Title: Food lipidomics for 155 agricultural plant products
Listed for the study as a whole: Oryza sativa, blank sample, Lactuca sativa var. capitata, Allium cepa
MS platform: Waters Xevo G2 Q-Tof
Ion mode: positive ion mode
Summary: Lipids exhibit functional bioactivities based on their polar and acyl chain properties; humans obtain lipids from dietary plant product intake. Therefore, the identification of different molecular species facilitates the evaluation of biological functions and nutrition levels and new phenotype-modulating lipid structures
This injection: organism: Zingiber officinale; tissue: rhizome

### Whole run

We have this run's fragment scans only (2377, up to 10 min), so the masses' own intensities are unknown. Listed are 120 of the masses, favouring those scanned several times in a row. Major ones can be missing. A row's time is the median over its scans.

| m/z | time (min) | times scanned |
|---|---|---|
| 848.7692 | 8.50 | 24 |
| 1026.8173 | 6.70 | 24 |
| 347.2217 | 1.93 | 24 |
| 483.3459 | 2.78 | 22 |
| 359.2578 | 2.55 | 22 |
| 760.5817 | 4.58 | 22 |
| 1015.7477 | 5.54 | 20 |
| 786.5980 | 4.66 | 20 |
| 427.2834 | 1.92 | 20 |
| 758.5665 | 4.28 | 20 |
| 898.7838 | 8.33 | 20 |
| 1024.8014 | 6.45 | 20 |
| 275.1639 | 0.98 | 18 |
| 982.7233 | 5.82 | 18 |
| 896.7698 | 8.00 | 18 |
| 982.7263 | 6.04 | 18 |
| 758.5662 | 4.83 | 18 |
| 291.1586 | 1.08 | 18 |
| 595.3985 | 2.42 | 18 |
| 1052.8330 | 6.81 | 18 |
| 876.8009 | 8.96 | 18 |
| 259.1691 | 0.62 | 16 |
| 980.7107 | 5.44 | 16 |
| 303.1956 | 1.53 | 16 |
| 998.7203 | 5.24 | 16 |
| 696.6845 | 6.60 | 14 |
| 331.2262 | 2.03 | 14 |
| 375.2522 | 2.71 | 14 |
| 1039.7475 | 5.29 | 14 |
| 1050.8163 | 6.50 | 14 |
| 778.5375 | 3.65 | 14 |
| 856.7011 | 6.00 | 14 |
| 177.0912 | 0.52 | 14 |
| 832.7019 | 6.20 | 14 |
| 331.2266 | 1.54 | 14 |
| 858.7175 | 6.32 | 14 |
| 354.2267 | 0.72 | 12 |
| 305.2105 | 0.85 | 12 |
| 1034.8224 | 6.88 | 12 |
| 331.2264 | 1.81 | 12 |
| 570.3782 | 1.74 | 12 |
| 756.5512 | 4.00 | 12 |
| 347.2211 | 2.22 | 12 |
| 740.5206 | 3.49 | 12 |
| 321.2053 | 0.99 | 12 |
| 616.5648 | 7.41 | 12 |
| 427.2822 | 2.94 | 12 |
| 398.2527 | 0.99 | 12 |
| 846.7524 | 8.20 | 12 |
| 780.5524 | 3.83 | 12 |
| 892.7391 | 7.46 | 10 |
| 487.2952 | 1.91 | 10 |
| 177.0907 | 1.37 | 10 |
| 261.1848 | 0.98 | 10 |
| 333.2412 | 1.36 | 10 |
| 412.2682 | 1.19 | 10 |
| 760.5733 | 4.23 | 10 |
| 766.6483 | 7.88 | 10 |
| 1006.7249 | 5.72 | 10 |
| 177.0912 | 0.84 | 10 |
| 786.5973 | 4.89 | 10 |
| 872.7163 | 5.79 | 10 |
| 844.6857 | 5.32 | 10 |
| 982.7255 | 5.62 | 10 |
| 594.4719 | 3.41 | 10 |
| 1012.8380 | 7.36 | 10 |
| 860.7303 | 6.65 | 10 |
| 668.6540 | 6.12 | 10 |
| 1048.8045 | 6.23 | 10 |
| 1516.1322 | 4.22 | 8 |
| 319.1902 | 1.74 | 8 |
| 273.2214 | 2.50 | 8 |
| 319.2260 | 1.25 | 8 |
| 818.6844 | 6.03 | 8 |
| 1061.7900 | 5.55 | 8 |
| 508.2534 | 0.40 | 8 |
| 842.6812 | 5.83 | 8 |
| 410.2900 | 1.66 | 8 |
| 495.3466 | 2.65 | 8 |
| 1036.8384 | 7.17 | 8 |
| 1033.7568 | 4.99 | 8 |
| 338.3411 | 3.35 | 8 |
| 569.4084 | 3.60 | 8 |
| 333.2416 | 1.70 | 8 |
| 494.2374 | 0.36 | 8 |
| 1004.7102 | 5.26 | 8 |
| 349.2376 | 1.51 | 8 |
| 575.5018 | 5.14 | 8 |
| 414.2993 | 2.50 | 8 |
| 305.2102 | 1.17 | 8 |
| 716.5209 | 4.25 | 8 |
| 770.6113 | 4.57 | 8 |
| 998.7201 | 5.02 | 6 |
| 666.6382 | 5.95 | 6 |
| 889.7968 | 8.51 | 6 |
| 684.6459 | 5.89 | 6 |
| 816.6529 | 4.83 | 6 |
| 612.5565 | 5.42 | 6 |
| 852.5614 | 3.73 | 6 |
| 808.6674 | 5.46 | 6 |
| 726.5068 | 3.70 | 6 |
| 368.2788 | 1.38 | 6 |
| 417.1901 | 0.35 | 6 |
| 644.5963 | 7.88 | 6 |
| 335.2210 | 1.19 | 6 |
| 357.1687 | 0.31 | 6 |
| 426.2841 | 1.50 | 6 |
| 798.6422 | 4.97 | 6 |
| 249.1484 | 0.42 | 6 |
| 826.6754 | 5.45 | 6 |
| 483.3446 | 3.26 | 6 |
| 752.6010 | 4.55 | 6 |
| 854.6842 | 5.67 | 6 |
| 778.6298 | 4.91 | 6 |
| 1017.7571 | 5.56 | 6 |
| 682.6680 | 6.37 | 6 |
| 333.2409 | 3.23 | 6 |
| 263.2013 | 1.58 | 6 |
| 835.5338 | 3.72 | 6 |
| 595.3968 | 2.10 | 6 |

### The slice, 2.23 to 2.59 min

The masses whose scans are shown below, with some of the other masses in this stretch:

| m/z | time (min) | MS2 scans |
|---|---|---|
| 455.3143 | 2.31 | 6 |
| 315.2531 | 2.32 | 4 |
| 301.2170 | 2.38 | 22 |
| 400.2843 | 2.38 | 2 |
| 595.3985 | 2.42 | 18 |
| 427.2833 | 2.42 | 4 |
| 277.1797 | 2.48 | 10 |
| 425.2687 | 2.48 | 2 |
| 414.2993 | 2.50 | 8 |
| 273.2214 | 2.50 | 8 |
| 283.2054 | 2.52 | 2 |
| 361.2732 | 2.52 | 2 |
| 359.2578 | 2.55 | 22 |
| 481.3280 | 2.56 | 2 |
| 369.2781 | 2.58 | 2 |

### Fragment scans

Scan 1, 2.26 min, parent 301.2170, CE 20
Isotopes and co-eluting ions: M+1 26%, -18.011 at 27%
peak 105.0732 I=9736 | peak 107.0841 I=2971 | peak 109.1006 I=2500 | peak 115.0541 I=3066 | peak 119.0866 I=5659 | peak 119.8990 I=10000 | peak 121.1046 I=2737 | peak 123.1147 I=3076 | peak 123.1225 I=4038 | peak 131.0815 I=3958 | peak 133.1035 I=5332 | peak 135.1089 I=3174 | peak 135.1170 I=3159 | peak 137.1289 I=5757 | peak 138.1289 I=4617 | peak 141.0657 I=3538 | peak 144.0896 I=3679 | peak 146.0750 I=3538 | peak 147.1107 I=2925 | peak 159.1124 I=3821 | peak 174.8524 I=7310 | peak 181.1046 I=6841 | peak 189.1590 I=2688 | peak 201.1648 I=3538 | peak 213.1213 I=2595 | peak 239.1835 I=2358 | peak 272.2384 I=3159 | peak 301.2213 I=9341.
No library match. Formula: undetermined. By mass alone: 138.1289 C9H16N+, 135.1170 C10H15+.

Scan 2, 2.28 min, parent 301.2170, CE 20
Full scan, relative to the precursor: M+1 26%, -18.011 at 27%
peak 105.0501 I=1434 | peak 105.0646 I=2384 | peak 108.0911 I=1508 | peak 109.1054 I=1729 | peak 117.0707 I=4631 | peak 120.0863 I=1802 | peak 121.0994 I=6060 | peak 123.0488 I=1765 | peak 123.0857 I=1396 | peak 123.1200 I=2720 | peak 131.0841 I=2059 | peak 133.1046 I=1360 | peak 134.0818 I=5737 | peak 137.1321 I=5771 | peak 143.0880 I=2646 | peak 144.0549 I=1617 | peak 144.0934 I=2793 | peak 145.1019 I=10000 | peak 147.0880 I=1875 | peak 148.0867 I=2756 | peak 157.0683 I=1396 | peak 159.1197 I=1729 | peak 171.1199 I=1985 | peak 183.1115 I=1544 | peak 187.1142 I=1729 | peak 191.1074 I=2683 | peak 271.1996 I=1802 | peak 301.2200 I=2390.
Best ion formula, uncertain: C20H29O2+. Some main peaks are unassigned, so the spectrum may be mixed.

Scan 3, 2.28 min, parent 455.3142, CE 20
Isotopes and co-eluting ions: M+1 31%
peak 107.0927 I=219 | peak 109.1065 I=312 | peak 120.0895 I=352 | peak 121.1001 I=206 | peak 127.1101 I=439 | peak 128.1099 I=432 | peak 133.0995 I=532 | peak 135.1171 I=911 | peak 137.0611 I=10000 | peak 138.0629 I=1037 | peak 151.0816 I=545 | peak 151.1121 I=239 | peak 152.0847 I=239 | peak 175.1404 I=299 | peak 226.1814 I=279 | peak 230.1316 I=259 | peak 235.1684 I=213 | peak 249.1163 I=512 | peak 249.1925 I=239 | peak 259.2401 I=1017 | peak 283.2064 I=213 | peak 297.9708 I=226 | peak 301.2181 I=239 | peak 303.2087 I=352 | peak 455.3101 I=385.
Best ion formula, uncertain: C29H43O4+. A better scan would help confirm this.
Peaks: 259.2401 C19H31+; 137.0611 C8H9O2+; 135.1171 C10H15+

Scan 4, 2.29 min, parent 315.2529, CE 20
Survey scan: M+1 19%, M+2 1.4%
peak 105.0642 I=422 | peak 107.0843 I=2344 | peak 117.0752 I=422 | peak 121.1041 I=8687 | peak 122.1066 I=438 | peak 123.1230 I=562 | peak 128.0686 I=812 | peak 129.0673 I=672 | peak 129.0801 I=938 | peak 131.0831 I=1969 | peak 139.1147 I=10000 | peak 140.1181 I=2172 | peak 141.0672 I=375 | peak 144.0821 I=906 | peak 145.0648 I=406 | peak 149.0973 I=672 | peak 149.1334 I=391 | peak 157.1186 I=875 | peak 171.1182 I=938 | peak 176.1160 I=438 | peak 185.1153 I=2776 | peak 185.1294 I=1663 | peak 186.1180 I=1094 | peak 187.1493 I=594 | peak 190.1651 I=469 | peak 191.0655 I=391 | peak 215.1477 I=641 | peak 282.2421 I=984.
The ion is C18H35O4+. Some main peaks are unassigned, so the spectrum may be mixed.

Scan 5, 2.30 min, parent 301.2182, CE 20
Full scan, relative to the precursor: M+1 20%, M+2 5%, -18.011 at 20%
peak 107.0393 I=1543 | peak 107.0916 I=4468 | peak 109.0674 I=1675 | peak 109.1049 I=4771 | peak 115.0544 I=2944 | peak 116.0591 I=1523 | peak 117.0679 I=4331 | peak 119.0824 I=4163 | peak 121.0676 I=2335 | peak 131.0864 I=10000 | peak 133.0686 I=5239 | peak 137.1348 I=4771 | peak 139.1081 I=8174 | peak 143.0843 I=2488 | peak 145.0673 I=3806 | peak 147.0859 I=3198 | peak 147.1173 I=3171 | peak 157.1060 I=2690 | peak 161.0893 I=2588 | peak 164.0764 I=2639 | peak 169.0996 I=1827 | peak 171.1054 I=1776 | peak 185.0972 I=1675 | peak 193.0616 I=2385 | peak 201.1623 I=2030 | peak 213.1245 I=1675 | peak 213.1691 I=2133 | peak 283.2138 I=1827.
Best ion formula, uncertain: C20H29O2+. A better scan would help confirm this. Some main peaks are unassigned, so the spectrum may be mixed.

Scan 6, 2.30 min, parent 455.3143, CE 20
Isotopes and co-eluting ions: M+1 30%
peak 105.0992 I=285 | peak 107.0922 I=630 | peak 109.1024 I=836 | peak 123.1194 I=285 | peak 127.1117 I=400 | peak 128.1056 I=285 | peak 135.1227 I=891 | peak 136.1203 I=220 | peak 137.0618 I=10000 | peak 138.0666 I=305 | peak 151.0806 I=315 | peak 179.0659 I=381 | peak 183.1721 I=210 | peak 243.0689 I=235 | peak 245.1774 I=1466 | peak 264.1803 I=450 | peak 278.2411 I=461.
Best ion formula, uncertain: C29H43O4+. A better scan would help confirm this. Some main peaks are unassigned, so the spectrum may be mixed.

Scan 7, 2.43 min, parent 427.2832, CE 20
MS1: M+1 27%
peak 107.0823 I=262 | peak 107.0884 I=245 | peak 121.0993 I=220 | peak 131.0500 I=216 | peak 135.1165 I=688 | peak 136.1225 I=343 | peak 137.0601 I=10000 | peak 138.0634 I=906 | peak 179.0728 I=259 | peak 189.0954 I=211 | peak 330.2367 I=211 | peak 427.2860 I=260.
The ion is C27H39O4+.
Peaks: 427.2860 C27H39O4+ (precursor); 137.0601 C8H9O2+; 135.1165 C10H15+

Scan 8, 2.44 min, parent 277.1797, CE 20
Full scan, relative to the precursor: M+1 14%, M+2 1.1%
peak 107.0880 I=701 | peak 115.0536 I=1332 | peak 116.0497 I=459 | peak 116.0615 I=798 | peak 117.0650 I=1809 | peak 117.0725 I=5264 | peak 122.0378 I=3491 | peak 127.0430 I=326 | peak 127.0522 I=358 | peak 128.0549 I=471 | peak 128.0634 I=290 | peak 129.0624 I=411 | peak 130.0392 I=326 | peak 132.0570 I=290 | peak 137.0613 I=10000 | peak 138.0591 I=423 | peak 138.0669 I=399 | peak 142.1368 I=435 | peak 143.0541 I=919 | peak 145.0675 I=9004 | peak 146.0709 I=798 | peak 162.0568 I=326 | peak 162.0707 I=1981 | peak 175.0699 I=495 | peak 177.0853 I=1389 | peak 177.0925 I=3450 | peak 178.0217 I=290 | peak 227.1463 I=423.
The ion is C17H25O3+. A better scan would help confirm this. Some main peaks are unassigned, so the spectrum may be mixed.

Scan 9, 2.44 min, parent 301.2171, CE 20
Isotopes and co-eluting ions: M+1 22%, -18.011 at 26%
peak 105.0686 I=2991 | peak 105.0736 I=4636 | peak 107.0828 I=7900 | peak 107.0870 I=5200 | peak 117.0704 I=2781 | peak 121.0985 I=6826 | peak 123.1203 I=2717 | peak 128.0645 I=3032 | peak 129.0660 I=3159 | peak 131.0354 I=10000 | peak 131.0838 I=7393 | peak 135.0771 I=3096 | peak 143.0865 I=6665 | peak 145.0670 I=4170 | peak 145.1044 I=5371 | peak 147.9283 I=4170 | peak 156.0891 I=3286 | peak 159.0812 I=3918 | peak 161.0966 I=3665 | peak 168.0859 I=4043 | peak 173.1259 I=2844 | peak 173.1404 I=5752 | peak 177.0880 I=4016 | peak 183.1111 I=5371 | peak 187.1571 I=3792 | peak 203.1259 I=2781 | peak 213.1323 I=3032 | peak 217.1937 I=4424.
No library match. Formula: undetermined. By mass alone: 117.0704 C9H9+, 107.0870 C8H11+.

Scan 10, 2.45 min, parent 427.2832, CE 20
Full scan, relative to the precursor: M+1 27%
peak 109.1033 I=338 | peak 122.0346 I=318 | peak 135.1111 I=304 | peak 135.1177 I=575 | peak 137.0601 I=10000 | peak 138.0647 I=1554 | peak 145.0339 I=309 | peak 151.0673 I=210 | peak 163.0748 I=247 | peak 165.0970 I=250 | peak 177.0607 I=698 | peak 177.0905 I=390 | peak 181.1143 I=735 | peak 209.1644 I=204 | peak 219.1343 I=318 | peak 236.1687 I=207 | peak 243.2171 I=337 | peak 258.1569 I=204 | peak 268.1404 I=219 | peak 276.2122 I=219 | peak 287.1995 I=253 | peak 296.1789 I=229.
Best ion formula, uncertain: C27H39O4+. The call may need more than this one scan.
Peaks: 137.0601 C8H9O2+; 135.1177 C10H15+

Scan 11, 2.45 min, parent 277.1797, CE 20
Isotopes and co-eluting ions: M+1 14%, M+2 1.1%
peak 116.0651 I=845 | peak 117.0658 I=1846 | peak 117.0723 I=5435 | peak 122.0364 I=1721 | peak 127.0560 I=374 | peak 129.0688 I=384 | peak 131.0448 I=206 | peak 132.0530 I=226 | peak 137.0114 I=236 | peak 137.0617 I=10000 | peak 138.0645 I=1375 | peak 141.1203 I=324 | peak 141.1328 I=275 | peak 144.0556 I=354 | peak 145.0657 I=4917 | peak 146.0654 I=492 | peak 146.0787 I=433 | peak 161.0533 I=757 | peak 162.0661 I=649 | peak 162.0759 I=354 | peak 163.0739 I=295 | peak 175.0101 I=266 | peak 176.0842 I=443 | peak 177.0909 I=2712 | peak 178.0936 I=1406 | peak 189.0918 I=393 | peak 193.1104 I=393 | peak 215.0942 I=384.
The ion is C17H25O3+. A better scan would help confirm this. Some main peaks are unassigned, so the spectrum may be mixed.

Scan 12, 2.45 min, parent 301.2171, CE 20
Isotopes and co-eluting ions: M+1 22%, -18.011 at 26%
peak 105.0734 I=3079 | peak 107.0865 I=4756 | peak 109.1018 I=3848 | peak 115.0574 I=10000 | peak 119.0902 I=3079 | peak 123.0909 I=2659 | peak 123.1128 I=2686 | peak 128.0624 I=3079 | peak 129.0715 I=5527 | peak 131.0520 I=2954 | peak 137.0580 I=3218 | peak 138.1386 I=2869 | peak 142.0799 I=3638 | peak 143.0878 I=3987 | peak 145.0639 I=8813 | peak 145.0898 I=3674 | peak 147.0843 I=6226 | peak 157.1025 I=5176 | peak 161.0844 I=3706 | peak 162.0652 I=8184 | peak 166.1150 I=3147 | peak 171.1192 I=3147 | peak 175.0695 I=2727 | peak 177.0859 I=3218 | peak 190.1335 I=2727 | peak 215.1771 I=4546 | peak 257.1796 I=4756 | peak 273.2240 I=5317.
Best ion formula, uncertain: C20H29O2+. A better scan would help confirm this. Some main peaks are unassigned, so the spectrum may be mixed.

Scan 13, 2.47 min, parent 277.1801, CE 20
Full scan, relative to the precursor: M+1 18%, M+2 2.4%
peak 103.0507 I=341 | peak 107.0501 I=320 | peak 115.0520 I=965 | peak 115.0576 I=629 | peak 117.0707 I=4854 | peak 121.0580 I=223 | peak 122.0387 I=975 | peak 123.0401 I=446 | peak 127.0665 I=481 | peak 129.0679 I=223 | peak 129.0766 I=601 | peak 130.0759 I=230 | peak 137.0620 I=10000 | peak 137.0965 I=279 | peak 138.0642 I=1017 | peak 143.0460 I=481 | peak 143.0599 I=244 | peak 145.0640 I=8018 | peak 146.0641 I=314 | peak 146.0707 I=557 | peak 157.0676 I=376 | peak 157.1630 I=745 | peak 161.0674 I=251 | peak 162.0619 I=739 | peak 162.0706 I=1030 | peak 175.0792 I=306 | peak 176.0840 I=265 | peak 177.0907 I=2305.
Best ion formula, uncertain: C17H25O3+. A better scan would help confirm this.
Peaks: 177.0907 C11H13O2+; 145.0640 C10H9O+; 117.0707 C9H9+

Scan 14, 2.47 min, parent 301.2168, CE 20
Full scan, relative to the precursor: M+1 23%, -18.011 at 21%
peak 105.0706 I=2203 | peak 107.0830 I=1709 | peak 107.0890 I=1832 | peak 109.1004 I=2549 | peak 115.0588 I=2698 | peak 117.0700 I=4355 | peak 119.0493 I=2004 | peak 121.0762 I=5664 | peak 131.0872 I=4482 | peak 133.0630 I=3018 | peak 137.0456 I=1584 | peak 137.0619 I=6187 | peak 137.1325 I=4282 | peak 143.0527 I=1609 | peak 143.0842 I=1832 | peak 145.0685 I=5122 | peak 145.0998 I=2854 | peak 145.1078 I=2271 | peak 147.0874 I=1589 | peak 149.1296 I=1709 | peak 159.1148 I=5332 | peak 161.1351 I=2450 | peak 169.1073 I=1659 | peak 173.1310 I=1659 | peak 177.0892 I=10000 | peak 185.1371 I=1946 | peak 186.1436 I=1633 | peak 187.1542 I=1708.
Best ion formula, uncertain: C20H29O2+. Some main peaks are unassigned, so the spectrum may be mixed.

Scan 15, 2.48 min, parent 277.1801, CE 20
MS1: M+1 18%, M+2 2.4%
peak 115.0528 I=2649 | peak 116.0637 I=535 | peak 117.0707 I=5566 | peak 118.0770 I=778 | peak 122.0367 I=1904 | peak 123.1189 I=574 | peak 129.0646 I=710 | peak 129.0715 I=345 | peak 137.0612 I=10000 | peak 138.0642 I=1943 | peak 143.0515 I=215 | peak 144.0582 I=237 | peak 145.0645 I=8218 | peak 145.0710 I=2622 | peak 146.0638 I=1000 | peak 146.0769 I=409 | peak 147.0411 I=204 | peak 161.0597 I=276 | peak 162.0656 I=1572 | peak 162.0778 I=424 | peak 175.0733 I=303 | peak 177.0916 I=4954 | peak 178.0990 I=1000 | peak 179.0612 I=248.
The ion is C17H25O3+. Class: Phenols.
Peaks: 177.0916 C11H13O2+; 145.0645 C10H9O+; 137.0612 C8H9O2+; 117.0707 C9H9+; 115.0528 C9H7+

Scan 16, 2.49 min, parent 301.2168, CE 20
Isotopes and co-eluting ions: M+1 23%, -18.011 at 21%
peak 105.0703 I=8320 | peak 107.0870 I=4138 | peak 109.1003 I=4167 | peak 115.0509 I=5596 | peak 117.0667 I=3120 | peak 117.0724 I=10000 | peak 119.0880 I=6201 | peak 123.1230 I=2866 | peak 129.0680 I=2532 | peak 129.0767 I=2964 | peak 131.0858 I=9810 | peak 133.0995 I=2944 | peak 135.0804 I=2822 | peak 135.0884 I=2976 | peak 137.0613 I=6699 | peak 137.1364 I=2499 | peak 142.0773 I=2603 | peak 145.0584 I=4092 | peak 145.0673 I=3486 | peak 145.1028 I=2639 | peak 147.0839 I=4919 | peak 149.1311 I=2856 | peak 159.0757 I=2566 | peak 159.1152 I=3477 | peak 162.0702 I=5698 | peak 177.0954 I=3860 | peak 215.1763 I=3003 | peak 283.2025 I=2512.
Best ion formula, uncertain: C20H29O2+. Some main peaks are unassigned, so the spectrum may be mixed.

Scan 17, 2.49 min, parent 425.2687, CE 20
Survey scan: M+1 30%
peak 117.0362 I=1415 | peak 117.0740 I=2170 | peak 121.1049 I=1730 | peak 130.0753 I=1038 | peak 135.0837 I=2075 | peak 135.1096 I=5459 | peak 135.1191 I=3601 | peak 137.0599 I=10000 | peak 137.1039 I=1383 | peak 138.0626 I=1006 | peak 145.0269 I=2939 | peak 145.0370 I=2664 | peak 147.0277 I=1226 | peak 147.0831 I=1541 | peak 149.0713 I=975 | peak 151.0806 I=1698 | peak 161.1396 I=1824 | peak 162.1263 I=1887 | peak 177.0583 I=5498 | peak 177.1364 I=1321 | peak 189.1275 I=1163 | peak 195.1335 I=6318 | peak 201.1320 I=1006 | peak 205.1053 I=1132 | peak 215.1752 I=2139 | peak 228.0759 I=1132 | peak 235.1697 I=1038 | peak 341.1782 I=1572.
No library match. Formula: undetermined. By mass alone: 161.1396 C6H17N4O+.

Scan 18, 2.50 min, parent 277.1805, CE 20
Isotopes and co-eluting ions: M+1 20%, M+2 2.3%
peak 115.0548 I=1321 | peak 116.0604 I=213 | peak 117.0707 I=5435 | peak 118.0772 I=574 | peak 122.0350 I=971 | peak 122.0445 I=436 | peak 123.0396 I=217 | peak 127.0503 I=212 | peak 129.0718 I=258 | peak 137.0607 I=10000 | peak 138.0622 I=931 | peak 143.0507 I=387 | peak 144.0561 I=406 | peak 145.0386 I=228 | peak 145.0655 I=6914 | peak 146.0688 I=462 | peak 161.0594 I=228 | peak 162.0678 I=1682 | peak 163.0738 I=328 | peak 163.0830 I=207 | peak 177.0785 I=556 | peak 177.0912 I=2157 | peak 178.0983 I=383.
The ion is C17H25O3+. Class: Phenols.
Peaks: 177.0912 C11H13O2+; 145.0655 C10H9O+; 137.0607 C8H9O2+; 117.0707 C9H9+; 115.0548 C9H7+

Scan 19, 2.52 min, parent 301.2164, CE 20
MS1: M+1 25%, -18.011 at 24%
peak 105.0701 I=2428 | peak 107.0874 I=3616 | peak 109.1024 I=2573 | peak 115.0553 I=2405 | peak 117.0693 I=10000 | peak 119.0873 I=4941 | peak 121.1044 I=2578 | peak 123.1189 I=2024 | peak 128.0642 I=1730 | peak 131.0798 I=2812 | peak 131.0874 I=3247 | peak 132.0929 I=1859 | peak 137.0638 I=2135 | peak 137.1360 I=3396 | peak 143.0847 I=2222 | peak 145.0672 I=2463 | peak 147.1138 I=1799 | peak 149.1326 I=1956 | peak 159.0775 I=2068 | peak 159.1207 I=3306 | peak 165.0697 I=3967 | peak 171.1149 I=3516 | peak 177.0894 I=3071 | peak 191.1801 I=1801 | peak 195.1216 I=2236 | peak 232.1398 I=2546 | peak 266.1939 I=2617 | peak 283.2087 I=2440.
The ion is C20H29O2+. Some main peaks are unassigned, so the spectrum may be mixed.

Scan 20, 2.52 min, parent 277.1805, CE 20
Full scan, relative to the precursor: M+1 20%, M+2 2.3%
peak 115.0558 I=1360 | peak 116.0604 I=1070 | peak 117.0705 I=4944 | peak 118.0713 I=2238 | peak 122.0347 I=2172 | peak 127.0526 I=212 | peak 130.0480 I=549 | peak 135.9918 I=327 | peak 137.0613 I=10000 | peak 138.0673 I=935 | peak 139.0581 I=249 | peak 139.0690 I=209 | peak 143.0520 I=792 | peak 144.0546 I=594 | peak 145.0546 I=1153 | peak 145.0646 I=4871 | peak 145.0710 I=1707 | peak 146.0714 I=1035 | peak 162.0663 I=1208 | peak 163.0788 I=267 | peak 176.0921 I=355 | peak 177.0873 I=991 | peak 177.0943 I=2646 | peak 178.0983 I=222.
Best ion formula, uncertain: C17H25O3+. A better scan would help confirm this. Some main peaks are unassigned, so the spectrum may be mixed.

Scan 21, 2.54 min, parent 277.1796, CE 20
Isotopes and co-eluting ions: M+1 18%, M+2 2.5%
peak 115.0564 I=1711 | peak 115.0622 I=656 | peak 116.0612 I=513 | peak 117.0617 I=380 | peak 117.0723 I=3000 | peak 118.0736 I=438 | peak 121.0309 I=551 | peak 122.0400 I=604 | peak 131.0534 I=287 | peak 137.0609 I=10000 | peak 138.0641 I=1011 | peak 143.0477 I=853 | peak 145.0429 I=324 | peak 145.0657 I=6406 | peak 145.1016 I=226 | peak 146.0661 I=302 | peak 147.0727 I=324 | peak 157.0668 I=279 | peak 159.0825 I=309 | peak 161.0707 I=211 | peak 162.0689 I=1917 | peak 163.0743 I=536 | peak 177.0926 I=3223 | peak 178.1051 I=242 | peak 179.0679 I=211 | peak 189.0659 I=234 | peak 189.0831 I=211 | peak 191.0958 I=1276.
[M+H-H2O]+ of C17H26O4; probably 6-Gingerol, CCCCCC(O)CC(=O)CCc1ccc(O)c(OC)c1 or a near isomer. Class: Phenols.
Peaks: 177.0926 C11H13O2+; 145.0657 C10H9O+; 143.0477 C10H7O+; 137.0609 C8H9O2+
Chance of each structure for C17H26O4 [M+H-H2O]+: 6-Gingerol, CCCCCC(O)CC(=O)CCc1ccc(O)c(OC)c1 41%; other 59%

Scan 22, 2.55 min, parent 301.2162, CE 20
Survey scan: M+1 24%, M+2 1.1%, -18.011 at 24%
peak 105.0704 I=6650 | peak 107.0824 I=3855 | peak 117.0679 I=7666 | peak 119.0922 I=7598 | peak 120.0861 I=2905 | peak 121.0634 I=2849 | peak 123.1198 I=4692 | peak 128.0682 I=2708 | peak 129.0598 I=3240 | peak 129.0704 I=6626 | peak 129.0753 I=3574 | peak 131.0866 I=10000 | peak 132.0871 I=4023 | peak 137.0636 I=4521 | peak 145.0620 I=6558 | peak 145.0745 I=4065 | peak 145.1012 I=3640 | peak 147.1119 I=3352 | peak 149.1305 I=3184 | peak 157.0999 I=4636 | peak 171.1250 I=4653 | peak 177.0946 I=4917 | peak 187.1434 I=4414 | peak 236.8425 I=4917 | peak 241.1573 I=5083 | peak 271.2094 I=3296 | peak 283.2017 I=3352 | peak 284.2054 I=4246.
Best ion formula, uncertain: C20H29O2+. Some main peaks are unassigned, so the spectrum may be mixed.

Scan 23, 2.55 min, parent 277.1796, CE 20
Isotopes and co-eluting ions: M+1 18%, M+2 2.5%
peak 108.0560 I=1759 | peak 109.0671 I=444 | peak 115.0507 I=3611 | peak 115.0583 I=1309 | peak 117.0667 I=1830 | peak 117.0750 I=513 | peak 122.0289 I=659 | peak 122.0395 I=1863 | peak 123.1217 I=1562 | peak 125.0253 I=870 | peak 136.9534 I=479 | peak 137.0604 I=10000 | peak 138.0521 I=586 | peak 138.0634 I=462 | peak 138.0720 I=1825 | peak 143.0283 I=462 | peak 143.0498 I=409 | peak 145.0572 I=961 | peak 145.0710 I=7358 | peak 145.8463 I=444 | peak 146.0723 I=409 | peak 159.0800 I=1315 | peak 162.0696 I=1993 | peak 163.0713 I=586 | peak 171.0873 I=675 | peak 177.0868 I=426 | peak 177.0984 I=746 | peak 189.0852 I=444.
Best ion formula, uncertain: C17H25O3+. Some main peaks are unassigned, so the spectrum may be mixed.

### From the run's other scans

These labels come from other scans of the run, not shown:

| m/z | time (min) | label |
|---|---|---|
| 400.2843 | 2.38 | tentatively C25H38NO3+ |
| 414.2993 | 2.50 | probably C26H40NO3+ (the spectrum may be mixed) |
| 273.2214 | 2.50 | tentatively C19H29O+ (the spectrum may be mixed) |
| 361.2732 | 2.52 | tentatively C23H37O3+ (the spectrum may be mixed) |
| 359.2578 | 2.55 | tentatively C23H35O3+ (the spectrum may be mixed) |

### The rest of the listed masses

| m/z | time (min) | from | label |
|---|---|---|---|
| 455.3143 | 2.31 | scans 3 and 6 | tentatively C29H43O4+ |
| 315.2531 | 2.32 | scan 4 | probably C18H35O4+ (the spectrum may be mixed) |
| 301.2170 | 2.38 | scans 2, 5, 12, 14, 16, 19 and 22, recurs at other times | tentatively C20H29O2+ (the spectrum may be mixed) (perhaps background, or a peak's tail) |
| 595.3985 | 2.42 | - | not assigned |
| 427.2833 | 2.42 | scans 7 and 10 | C27H39O4+ |
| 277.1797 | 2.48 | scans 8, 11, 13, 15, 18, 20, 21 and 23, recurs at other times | likely 6-Gingerol or an isomer, C17H26O4 [M+H-H2O]+ (perhaps background, or a peak's tail) |
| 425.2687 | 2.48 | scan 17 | not assigned |
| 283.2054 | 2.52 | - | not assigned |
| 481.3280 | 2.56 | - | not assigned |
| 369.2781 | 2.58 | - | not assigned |